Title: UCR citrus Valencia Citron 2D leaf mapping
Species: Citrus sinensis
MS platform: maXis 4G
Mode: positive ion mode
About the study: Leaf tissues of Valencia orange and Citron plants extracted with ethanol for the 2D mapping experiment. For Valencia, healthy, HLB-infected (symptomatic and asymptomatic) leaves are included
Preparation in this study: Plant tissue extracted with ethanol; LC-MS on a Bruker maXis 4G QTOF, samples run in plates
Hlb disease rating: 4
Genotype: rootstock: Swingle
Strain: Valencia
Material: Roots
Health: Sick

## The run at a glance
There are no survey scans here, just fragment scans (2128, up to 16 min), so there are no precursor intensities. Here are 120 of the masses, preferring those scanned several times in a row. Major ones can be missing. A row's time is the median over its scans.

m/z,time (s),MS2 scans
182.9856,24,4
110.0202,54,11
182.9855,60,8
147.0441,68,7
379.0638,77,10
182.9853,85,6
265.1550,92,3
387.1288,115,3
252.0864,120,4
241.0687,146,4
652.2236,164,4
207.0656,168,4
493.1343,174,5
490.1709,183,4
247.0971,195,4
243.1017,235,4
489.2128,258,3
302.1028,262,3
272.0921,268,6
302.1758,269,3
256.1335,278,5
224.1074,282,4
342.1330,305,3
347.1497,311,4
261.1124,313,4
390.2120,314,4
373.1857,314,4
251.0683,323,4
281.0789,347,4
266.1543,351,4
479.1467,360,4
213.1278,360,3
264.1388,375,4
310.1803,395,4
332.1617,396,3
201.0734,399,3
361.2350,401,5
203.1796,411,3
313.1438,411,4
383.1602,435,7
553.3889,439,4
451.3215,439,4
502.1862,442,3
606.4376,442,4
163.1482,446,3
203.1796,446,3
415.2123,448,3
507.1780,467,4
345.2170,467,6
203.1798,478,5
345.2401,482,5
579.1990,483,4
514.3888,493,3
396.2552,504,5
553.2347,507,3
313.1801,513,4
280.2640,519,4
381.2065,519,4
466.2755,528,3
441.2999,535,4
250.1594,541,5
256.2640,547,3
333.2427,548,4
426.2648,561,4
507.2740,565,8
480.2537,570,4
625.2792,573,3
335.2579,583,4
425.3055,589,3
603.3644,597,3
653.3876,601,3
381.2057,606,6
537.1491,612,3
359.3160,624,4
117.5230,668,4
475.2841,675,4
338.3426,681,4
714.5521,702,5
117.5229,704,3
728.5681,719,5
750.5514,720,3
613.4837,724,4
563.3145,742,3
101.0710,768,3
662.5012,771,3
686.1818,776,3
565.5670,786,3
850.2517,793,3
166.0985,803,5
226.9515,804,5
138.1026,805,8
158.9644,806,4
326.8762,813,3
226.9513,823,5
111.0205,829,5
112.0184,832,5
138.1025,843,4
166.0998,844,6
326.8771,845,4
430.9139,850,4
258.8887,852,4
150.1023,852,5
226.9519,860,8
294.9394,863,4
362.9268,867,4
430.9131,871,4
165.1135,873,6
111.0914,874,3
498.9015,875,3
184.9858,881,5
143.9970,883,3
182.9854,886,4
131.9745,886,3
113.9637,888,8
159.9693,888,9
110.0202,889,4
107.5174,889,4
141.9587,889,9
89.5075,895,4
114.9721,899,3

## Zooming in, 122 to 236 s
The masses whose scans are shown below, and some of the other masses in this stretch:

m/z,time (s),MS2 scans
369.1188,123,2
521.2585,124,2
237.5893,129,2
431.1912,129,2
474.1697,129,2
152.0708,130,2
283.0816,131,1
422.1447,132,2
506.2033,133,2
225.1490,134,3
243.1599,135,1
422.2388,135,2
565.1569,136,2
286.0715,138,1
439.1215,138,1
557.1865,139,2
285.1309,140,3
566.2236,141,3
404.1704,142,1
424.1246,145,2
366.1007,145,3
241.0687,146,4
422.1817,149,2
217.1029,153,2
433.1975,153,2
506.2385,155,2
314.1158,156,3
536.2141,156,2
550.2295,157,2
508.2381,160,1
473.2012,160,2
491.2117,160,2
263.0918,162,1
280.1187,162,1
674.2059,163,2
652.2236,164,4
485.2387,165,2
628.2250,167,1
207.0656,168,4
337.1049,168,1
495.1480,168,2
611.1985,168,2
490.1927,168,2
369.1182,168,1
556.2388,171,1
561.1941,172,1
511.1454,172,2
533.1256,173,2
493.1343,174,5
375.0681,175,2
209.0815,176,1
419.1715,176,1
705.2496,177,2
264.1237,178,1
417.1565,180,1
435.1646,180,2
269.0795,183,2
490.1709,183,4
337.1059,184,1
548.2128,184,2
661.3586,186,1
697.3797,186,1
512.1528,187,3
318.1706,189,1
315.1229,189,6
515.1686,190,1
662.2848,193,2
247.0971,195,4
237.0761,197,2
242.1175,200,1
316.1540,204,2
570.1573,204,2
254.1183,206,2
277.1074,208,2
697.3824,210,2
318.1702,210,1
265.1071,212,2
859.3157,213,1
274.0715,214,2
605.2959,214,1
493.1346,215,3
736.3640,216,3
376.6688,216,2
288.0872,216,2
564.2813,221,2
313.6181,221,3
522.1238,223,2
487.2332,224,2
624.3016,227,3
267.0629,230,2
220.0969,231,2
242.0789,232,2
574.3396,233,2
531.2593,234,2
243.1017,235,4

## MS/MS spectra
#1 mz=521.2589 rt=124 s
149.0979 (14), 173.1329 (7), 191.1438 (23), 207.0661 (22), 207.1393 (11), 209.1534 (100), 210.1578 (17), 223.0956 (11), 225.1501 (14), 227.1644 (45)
Fragments: 227.1644 C13H23O3+, 209.1534 C13H21O2+, 207.0661 C11H11O4+, 191.1438 C13H19O+, 173.1329 C13H17+. Likely formula C24H40O12 ([M+H]+, ion C24H41O12+). Estimated probability 0.94.

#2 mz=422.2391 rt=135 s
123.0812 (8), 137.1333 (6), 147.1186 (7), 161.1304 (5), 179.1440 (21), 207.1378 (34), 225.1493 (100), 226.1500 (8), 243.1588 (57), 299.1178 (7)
Fragment formulas: 243.1588 C13H23O4+, 225.1493 C13H21O3+, 207.1378 C13H19O2+. Likely formula C19H32O9 ([M+NH4]+, ion C19H36NO9+). Estimated probability 0.95.

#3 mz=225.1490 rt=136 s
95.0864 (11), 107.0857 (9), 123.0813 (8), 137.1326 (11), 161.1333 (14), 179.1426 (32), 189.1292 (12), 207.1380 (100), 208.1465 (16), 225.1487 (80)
Assigned product ions: 207.1380 C13H19O2+, 179.1426 C12H19O+, 161.1333 C12H17+. Likely formula C13H20O3 ([M+H]+, ion C13H21O3+). Estimated probability 0.91.

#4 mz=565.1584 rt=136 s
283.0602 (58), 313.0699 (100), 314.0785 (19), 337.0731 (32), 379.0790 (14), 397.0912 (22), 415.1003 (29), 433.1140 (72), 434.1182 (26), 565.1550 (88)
Fragment formulas: 433.1140 C21H21O10+, 313.0699 C17H13O6+, 283.0602 C16H11O5+. Likely formula C26H28O14 ([M+H]+, ion C26H29O14+). Estimated probability 0.93.
Chance of each structure for C26H28O14 [M+H]+:
- 33% O=c1cc(-c2ccc(O)cc2)oc2c(C3OC(CO)C(O)C(O)C3OC3OCC(O)C(O)C3O)c(O)cc(O)c12
- 13% Isovitexin 2''-O-arabinoside, O=c1cc(-c2ccc(O)cc2)oc2cc(O)c(C3OC(CO)C(O)C(O)C3OC3OCC(O)C(O)C3O)c(O)c12
- 54% none of these

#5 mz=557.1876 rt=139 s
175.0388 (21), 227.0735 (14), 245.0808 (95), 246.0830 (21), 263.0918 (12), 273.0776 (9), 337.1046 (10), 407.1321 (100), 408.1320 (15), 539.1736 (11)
Fragment formulas: 539.1736 C28H21F2N8O2+, 245.0808 C7H10FN6O3+, 175.0388 C10H7O3+. Best formula C28H22F2N8O3 as [M+H]+; not identified further.

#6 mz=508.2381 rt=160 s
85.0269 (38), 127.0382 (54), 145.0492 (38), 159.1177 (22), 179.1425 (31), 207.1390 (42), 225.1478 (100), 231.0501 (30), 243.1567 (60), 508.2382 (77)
Best ion formula, uncertain: C22H38NO12+. A better scan would help confirm this.

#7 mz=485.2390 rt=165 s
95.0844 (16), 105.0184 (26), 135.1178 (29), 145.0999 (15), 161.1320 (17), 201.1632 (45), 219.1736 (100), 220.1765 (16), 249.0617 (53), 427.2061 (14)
Losses from the precursor: C12H20O10 to 161.1320. Peaks explained: 249.0617 C9H13O8+, 201.1632 C15H21+, 161.1320 C12H17+, 135.1178 C10H15+, 105.0184 C3H5O4+. Ion formula C24H37O10+; adduct and structure open.

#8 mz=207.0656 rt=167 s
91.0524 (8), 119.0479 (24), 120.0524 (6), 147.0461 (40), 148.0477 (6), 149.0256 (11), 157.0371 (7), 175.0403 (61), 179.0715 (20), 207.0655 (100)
Losses from the precursor: CO to 179.0715, CH4O to 175.0403. Ion formula C11H11O4+; adduct and structure open. A better scan would help confirm this.

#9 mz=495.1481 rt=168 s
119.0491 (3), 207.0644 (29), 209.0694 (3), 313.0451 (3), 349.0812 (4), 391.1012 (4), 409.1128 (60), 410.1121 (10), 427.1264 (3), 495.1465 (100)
[M+Na]+ of C21H28O12; a weak lead is COc1cc(C=CC(=O)OCC2OC(OC(C)(C)C(=O)O)C(O)C(O)C2O)cc(OC)c1O or something close to it. A better scan would help confirm this. Estimated probability 0.58.

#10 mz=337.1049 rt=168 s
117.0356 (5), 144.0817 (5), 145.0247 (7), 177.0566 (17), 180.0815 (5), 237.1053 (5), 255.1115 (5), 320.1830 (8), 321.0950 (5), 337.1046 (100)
Best ion formula, uncertain: C18H18NaO5+. A better scan would help confirm this.

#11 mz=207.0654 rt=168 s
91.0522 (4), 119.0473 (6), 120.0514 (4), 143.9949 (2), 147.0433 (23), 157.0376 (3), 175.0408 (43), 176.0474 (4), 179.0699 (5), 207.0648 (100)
Losses from the precursor: CO to 179.0699, C2H4O2 to 147.0433. Ion formula C11H11O4+; adduct and structure open. A better scan would help confirm this.

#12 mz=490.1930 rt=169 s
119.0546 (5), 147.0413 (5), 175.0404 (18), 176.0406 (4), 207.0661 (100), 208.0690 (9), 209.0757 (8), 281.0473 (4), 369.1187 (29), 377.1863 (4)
Appears at about the same time as scan 9, and together they fit one molecule, C21H28O12, as [M+Na]+ there and [M+NH4]+ here. That would make the ion C21H32NO12+.
Chance of each structure for C21H28O12 [M+NH4]+:
- 15% COc1cc(C=CC(=O)OCC2OC(OC(C)(C)C(=O)O)C(O)C(O)C2O)cc(OC)c1O
- 85% none of these

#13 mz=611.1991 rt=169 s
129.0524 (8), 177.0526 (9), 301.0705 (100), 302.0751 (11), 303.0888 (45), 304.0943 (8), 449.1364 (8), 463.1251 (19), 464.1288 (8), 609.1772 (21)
Best ion formula, uncertain: C28H35O15+. A better scan would help confirm this. Estimated probability 0.88.

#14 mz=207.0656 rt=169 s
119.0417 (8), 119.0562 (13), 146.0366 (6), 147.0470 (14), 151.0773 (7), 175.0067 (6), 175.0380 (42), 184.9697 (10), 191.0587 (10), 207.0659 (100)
Ion formula C11H11O4+; adduct and structure open.

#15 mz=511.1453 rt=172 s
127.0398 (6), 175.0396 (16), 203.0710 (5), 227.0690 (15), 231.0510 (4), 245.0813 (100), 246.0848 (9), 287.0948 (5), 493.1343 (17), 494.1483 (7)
Losses from the precursor: H2O to 493.1343. Best ion formula, uncertain: C23H27O13+. This ion alone may not settle the call. Estimated probability 0.73.

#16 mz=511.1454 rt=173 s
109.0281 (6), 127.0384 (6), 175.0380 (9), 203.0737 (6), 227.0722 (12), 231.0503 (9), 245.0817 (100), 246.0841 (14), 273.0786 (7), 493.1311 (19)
Best ion formula, uncertain: C23H27O13+. This ion alone may not settle the call. Estimated probability 0.68.

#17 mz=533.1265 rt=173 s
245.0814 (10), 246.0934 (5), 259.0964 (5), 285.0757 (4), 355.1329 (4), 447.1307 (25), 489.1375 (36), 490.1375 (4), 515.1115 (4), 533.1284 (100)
Losses from the precursor: CO2 to 489.1375. Assigned product ions: 489.1375 C22H26NaO11+, 447.1307 C22H23O10+. Best ion formula, uncertain: C23H26NaO13+. Estimated probability 0.88.

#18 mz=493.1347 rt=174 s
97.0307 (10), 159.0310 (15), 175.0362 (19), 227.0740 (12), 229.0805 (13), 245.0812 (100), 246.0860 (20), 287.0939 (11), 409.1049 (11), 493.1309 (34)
Best ion formula, uncertain: C23H25O12+. A better scan would help confirm this.

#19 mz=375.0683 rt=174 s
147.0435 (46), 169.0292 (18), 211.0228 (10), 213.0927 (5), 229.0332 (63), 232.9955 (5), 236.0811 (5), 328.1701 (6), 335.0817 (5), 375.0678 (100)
Likely formula C16H16O9 ([M+Na]+, ion C16H16NaO9+). A better scan would help confirm this. Estimated probability 0.90.
Chance of each structure for C16H16O9 [M+Na]+:
- 16% COC(=O)CC(C(=O)O)C(OC(=O)C=Cc1ccc(O)cc1)C(=O)O
- 6% COC(=O)C(CC(=O)O)C(OC(=O)C=Cc1ccc(O)cc1)C(=O)O (in silico)
- 78% none of these

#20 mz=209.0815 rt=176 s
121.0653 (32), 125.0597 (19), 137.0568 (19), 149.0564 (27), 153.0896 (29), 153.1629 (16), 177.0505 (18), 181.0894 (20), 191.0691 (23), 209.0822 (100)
Peaks explained: 125.0597 C7H9O2+, 121.0653 C8H9O+. Ion formula C11H13O4+; adduct and structure open.

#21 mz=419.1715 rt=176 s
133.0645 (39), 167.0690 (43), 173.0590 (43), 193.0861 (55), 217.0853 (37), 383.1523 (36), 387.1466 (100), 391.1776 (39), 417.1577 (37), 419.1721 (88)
Losses from the precursor: CO to 391.1776, CH4O to 387.1466. Best ion formula, uncertain: C22H27O8+. A better scan would help confirm this.

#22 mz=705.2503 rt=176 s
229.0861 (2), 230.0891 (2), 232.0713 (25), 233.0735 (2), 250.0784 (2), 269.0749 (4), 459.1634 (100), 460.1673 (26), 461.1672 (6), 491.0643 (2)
Tentative formulas, best first: C34H39F2N2O12+, score 0.81.

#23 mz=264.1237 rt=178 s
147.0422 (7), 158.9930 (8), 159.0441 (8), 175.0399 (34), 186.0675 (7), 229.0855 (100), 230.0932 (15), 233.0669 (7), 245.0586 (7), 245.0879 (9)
Fragments: 229.0855 C14H13O3+, 175.0399 C10H7O3+, 159.0441 C10H7O2+. Ion formula C14H18NO4+; adduct and structure open. Estimated probability 0.97.

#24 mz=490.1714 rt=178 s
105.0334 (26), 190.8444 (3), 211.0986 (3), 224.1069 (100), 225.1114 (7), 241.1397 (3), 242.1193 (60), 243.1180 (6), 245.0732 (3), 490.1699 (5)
Fragments: 243.1180 C19H15+, 224.1069 C15H14NO+, 105.0334 C7H5O+. Best ion formula, uncertain: C24H28NO10+. Estimated probability 0.77.

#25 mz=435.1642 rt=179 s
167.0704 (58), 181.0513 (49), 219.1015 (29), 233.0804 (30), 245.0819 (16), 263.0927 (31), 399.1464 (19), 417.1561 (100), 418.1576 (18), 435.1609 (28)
Assigned product ions: 417.1561 C22H25O8+, 263.0927 C14H15O5+, 167.0704 C9H11O3+. [M+H]+ of C22H26O9; best candidate, uncertain: Ciwujiatone, COc1cc(C(=O)C2COC(c3cc(OC)c(O)c(OC)c3)C2CO)cc(OC)c1O. Estimated probability 0.57.
Chance of each structure for C22H26O9 [M+H]+:
- 57% Ciwujiatone, COc1cc(C(=O)C2COC(c3cc(OC)c(O)c(OC)c3)C2CO)cc(OC)c1O
- 43% none of these

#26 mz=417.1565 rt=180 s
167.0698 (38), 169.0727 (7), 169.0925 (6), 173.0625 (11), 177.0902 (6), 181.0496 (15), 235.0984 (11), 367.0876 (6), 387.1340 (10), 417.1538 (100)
No confident match or formula.

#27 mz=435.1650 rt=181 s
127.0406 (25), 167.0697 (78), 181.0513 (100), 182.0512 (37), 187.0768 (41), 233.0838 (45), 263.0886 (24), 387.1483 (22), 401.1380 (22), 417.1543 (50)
Losses from the precursor: H2O to 417.1543. Ion formula C22H27O9+; adduct and structure open. A better scan would help confirm this.

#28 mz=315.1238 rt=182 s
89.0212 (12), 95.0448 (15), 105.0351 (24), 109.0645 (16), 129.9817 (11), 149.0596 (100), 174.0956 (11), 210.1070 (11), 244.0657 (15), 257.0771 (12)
Fragments: 149.0596 C9H9O2+, 109.0645 C7H9O+. Likely formula C18H18O5 ([M+H]+, ion C18H19O5+). Estimated probability 0.83.
Chance of each structure for C18H18O5 [M+H]+:
- 43% Diethylene glycol dibenzoate, O=C(OCCOCCOC(=O)c1ccccc1)c1ccccc1
- 57% none of these

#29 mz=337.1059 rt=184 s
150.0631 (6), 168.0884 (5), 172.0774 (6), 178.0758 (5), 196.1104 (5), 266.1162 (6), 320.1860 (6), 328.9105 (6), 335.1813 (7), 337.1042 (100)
Best ion formula, uncertain: C18H18NaO5+. This ion alone may not settle the call.

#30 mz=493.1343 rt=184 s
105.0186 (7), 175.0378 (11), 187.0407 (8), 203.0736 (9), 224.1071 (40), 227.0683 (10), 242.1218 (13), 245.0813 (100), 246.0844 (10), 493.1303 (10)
Best ion formula, uncertain: C23H25O12+. A better scan would help confirm this. Estimated probability 0.87.

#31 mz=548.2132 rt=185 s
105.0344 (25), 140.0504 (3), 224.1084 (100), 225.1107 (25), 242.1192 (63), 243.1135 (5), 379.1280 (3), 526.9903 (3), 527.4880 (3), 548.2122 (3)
Losses from the precursor: C12H20O10 to 224.1084. Best ion formula, uncertain: C27H34NO11+. A better scan would help confirm this.

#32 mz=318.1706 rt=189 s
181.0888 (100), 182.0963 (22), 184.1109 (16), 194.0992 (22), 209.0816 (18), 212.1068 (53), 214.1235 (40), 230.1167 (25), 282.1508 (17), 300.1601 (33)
Fragment formulas: 300.1601 C18H22NO3+, 214.1235 C14H16NO+, 212.1068 C14H14NO+, 209.0816 C11H13O4+, 182.0963 C13H12N+. Ion formula C18H24NO4+; adduct and structure open. Estimated probability 0.98.

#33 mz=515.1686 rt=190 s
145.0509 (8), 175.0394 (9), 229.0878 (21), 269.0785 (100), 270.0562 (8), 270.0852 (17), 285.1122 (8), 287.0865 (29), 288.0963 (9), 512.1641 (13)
Assigned product ions: 285.1122 C17H17O4+, 269.0785 C14H14NaO4+, 175.0394 C10H7O3+. Ion formula C28H28NaO8+; adduct and structure open. Estimated probability 0.98.

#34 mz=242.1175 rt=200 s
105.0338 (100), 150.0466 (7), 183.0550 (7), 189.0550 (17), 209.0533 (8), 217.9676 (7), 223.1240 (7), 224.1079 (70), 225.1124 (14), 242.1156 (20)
Assigned product ions: 224.1079 C15H14NO+, 105.0338 C7H5O+. Likely formula C15H15NO2 ([M+H]+, ion C15H16NO2+). Estimated probability 0.91.
Chance of each structure for C15H15NO2 [M+H]+:
- 48% Benzamide, N-[(2S)-2-hydroxy-2-phenylethyl]-, O=C(NCC(O)c1ccccc1)c1ccccc1
- 52% none of these

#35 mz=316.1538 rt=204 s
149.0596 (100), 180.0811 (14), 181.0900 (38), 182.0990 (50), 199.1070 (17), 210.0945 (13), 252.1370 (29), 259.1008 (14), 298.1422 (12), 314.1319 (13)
Losses from the precursor: H2O to 298.1422, CH2O2 + H2O to 252.1370. Best ion formula, uncertain: C18H22NO4+. A better scan would help confirm this.

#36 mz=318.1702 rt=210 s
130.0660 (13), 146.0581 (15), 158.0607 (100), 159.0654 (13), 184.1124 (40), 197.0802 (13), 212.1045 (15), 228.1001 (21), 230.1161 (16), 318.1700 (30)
Fragment formulas: 184.1124 C13H14N+, 158.0607 C10H8NO+. Ion formula C18H24NO4+; adduct and structure open. Estimated probability 1.00.

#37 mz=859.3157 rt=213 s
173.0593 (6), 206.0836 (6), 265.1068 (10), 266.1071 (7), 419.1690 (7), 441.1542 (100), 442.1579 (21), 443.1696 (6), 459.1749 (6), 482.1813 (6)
Fragment formulas: 459.1749 C35H23O+, 265.1068 C14H17O5+, 173.0593 C11H9O2+. Best ion formula, uncertain: C44H52NaO16+. Estimated probability 0.62.

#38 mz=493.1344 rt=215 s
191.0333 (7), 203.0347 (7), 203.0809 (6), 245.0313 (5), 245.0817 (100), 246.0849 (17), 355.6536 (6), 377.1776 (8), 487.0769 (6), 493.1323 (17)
Peaks explained: 245.0817 C14H13O4+, 191.0333 C10H7O4+. Ion formula C23H25O12+; adduct and structure open. Estimated probability 0.90.

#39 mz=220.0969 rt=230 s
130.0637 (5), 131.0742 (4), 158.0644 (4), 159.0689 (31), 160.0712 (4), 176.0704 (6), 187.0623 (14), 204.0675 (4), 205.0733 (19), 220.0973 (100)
Ion formula C12H14NO3+; adduct and structure open. Estimated probability 1.00.

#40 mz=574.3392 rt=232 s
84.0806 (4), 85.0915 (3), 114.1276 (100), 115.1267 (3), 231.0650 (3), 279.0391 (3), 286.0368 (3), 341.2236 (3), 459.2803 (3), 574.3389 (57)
Assigned ions: 114.1276 C7H16N+, 84.0806 C5H10N+. Best ion formula, uncertain: C33H44N5O4+. Estimated probability 0.60.
Chance of each structure for C33H43N5O4 [M+H]+:
- 33% CCC(C)C(C(=O)NC1C(=O)NC(Cc2c[nH]c3ccccc23)C(=O)NC=Cc2ccc(cc2)OC1C(C)C)N(C)C
- 21% CC(C)CC(C(=O)NC1C(=O)NC(Cc2c[nH]c3ccccc23)C(=O)NC=Cc2ccc(cc2)OC1C(C)C)N(C)C
- 46% none of these

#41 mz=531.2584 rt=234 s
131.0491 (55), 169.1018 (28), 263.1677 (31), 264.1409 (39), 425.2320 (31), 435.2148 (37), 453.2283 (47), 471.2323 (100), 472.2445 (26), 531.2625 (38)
Best ion formula, uncertain: C29H39O9+. A better scan would help confirm this. Some main peaks are unassigned, so the spectrum may be mixed.

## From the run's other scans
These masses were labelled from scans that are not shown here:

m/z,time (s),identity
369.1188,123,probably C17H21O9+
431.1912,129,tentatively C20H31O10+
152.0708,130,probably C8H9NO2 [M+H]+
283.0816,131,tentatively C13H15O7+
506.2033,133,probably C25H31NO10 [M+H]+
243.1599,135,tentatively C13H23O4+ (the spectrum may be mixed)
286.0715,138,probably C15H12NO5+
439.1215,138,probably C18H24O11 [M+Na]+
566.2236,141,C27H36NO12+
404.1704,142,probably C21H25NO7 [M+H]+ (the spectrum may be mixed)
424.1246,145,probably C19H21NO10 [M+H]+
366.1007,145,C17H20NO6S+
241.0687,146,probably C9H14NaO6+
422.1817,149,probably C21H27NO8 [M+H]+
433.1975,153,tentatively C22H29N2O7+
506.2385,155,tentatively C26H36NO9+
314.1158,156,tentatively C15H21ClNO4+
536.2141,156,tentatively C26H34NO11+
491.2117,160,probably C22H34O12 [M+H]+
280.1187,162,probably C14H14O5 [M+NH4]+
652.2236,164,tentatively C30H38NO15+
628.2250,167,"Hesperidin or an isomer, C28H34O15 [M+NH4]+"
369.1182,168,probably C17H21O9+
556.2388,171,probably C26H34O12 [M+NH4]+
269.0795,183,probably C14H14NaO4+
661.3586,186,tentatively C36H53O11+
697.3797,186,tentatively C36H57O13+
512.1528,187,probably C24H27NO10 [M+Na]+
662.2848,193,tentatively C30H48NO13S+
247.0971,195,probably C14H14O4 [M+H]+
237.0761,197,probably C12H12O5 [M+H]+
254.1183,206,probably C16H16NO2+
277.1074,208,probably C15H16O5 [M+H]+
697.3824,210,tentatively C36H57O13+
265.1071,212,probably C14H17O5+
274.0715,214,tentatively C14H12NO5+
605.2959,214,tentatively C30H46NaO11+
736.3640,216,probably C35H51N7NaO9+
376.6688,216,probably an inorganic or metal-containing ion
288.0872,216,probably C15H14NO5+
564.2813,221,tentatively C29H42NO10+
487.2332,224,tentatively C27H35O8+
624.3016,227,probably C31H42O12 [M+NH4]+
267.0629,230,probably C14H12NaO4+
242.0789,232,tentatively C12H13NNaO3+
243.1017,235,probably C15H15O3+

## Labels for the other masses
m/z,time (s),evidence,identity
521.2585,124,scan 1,probably C24H40O12 [M+H]+
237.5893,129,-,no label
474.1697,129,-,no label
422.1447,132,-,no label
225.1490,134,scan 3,probably C13H20O3 [M+H]+
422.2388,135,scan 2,probably C19H32O9 [M+NH4]+
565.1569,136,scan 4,probably C26H28O14 [M+H]+
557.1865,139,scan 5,probably C28H22F2N8O3 [M+H]+
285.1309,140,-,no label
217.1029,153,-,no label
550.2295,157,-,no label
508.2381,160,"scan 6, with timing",probably [M+NH4]+ of the molecule that gives 491.2117 (C22H34O12)
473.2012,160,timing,probably [M+H-H2O]+ of the molecule that gives 491.2117 (C22H34O12)
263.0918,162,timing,probably [M+H]+ of the molecule that gives 280.1187 (C14H14O5)
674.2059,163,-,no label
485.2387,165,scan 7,probably C24H37O10+
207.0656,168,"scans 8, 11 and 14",probably C11H11O4+
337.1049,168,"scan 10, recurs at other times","tentatively C18H18NaO5+ (perhaps background, or a peak's tail)"
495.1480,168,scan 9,"tentatively COc1cc(C=CC(=O)OCC2OC(OC(C)(C)C(=O)O)C(O)C(O)C2O)cc(OC)c1O or an isomer, C21H28O12 [M+Na]+"
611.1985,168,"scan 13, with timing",probably [M+H]+ of the molecule that gives 628.2250 (Hesperidin or an isomer)
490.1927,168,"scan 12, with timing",probably [M+NH4]+ of the molecule that gives 495.1480 (C21H28O12)
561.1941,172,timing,probably [M+Na]+ of the molecule that gives 556.2388 (C26H34O12)
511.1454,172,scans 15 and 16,tentatively C23H27O13+
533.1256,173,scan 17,tentatively C23H26NaO13+
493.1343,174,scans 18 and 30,tentatively C23H25O12+
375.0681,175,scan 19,probably C16H16O9 [M+Na]+
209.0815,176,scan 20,probably C11H13O4+
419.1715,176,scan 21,tentatively C22H27O8+
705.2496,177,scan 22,no label
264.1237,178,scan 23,C14H18NO4+
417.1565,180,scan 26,no label
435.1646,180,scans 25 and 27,"tentatively Ciwujiatone, C22H26O9 [M+H]+"
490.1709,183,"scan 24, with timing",probably [M+H]+ of the molecule that gives 512.1528 (C24H27NO10)
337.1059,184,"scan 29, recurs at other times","tentatively C18H18NaO5+ (perhaps background, or a peak's tail)"
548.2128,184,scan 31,tentatively C27H34NO11+
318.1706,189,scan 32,C18H24NO4+
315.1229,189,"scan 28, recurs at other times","probably C18H18O5 [M+H]+ (perhaps background, or a peak's tail)"
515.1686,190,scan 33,C28H28NaO8+
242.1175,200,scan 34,probably C15H15NO2 [M+H]+
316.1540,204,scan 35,tentatively C18H22NO4+
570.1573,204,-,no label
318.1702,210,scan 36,C18H24NO4+
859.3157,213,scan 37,tentatively C44H52NaO16+
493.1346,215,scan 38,C23H25O12+
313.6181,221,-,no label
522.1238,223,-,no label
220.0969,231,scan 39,C12H14NO3+
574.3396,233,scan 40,tentatively C33H44N5O4+
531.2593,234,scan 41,tentatively C29H39O9+ (the spectrum may be mixed)

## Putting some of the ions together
- At 160 s, 3 masses probably come from one molecule, C22H34O12: 491.2117 [M+H]+, 508.2381 [M+NH4]+ and 473.2012 [M+H-H2O]+.
- At 162 s, 2 masses probably come from one molecule, C14H14O5: 280.1187 [M+NH4]+ and 263.0918 [M+H]+.
- At 167 s, 2 masses probably come from one molecule, Hesperidin or an isomer (C28H34O15): 628.2250 [M+NH4]+ and 611.1985 [M+H]+.
- At 168 s, 2 masses probably come from one molecule, tentatively COc1cc(C=CC(=O)OCC2OC(OC(C)(C)C(=O)O)C(O)C(O)C2O)cc(OC)c1O or an isomer (C21H28O12): 495.1480 [M+Na]+ and 490.1927 [M+NH4]+.
- At 171 s, 2 masses probably come from one molecule, C26H34O12: 556.2388 [M+NH4]+ and 561.1941 [M+Na]+.
- At 187 s, 2 masses probably come from one molecule, C24H27NO10: 512.1528 [M+Na]+ and 490.1709 [M+H]+.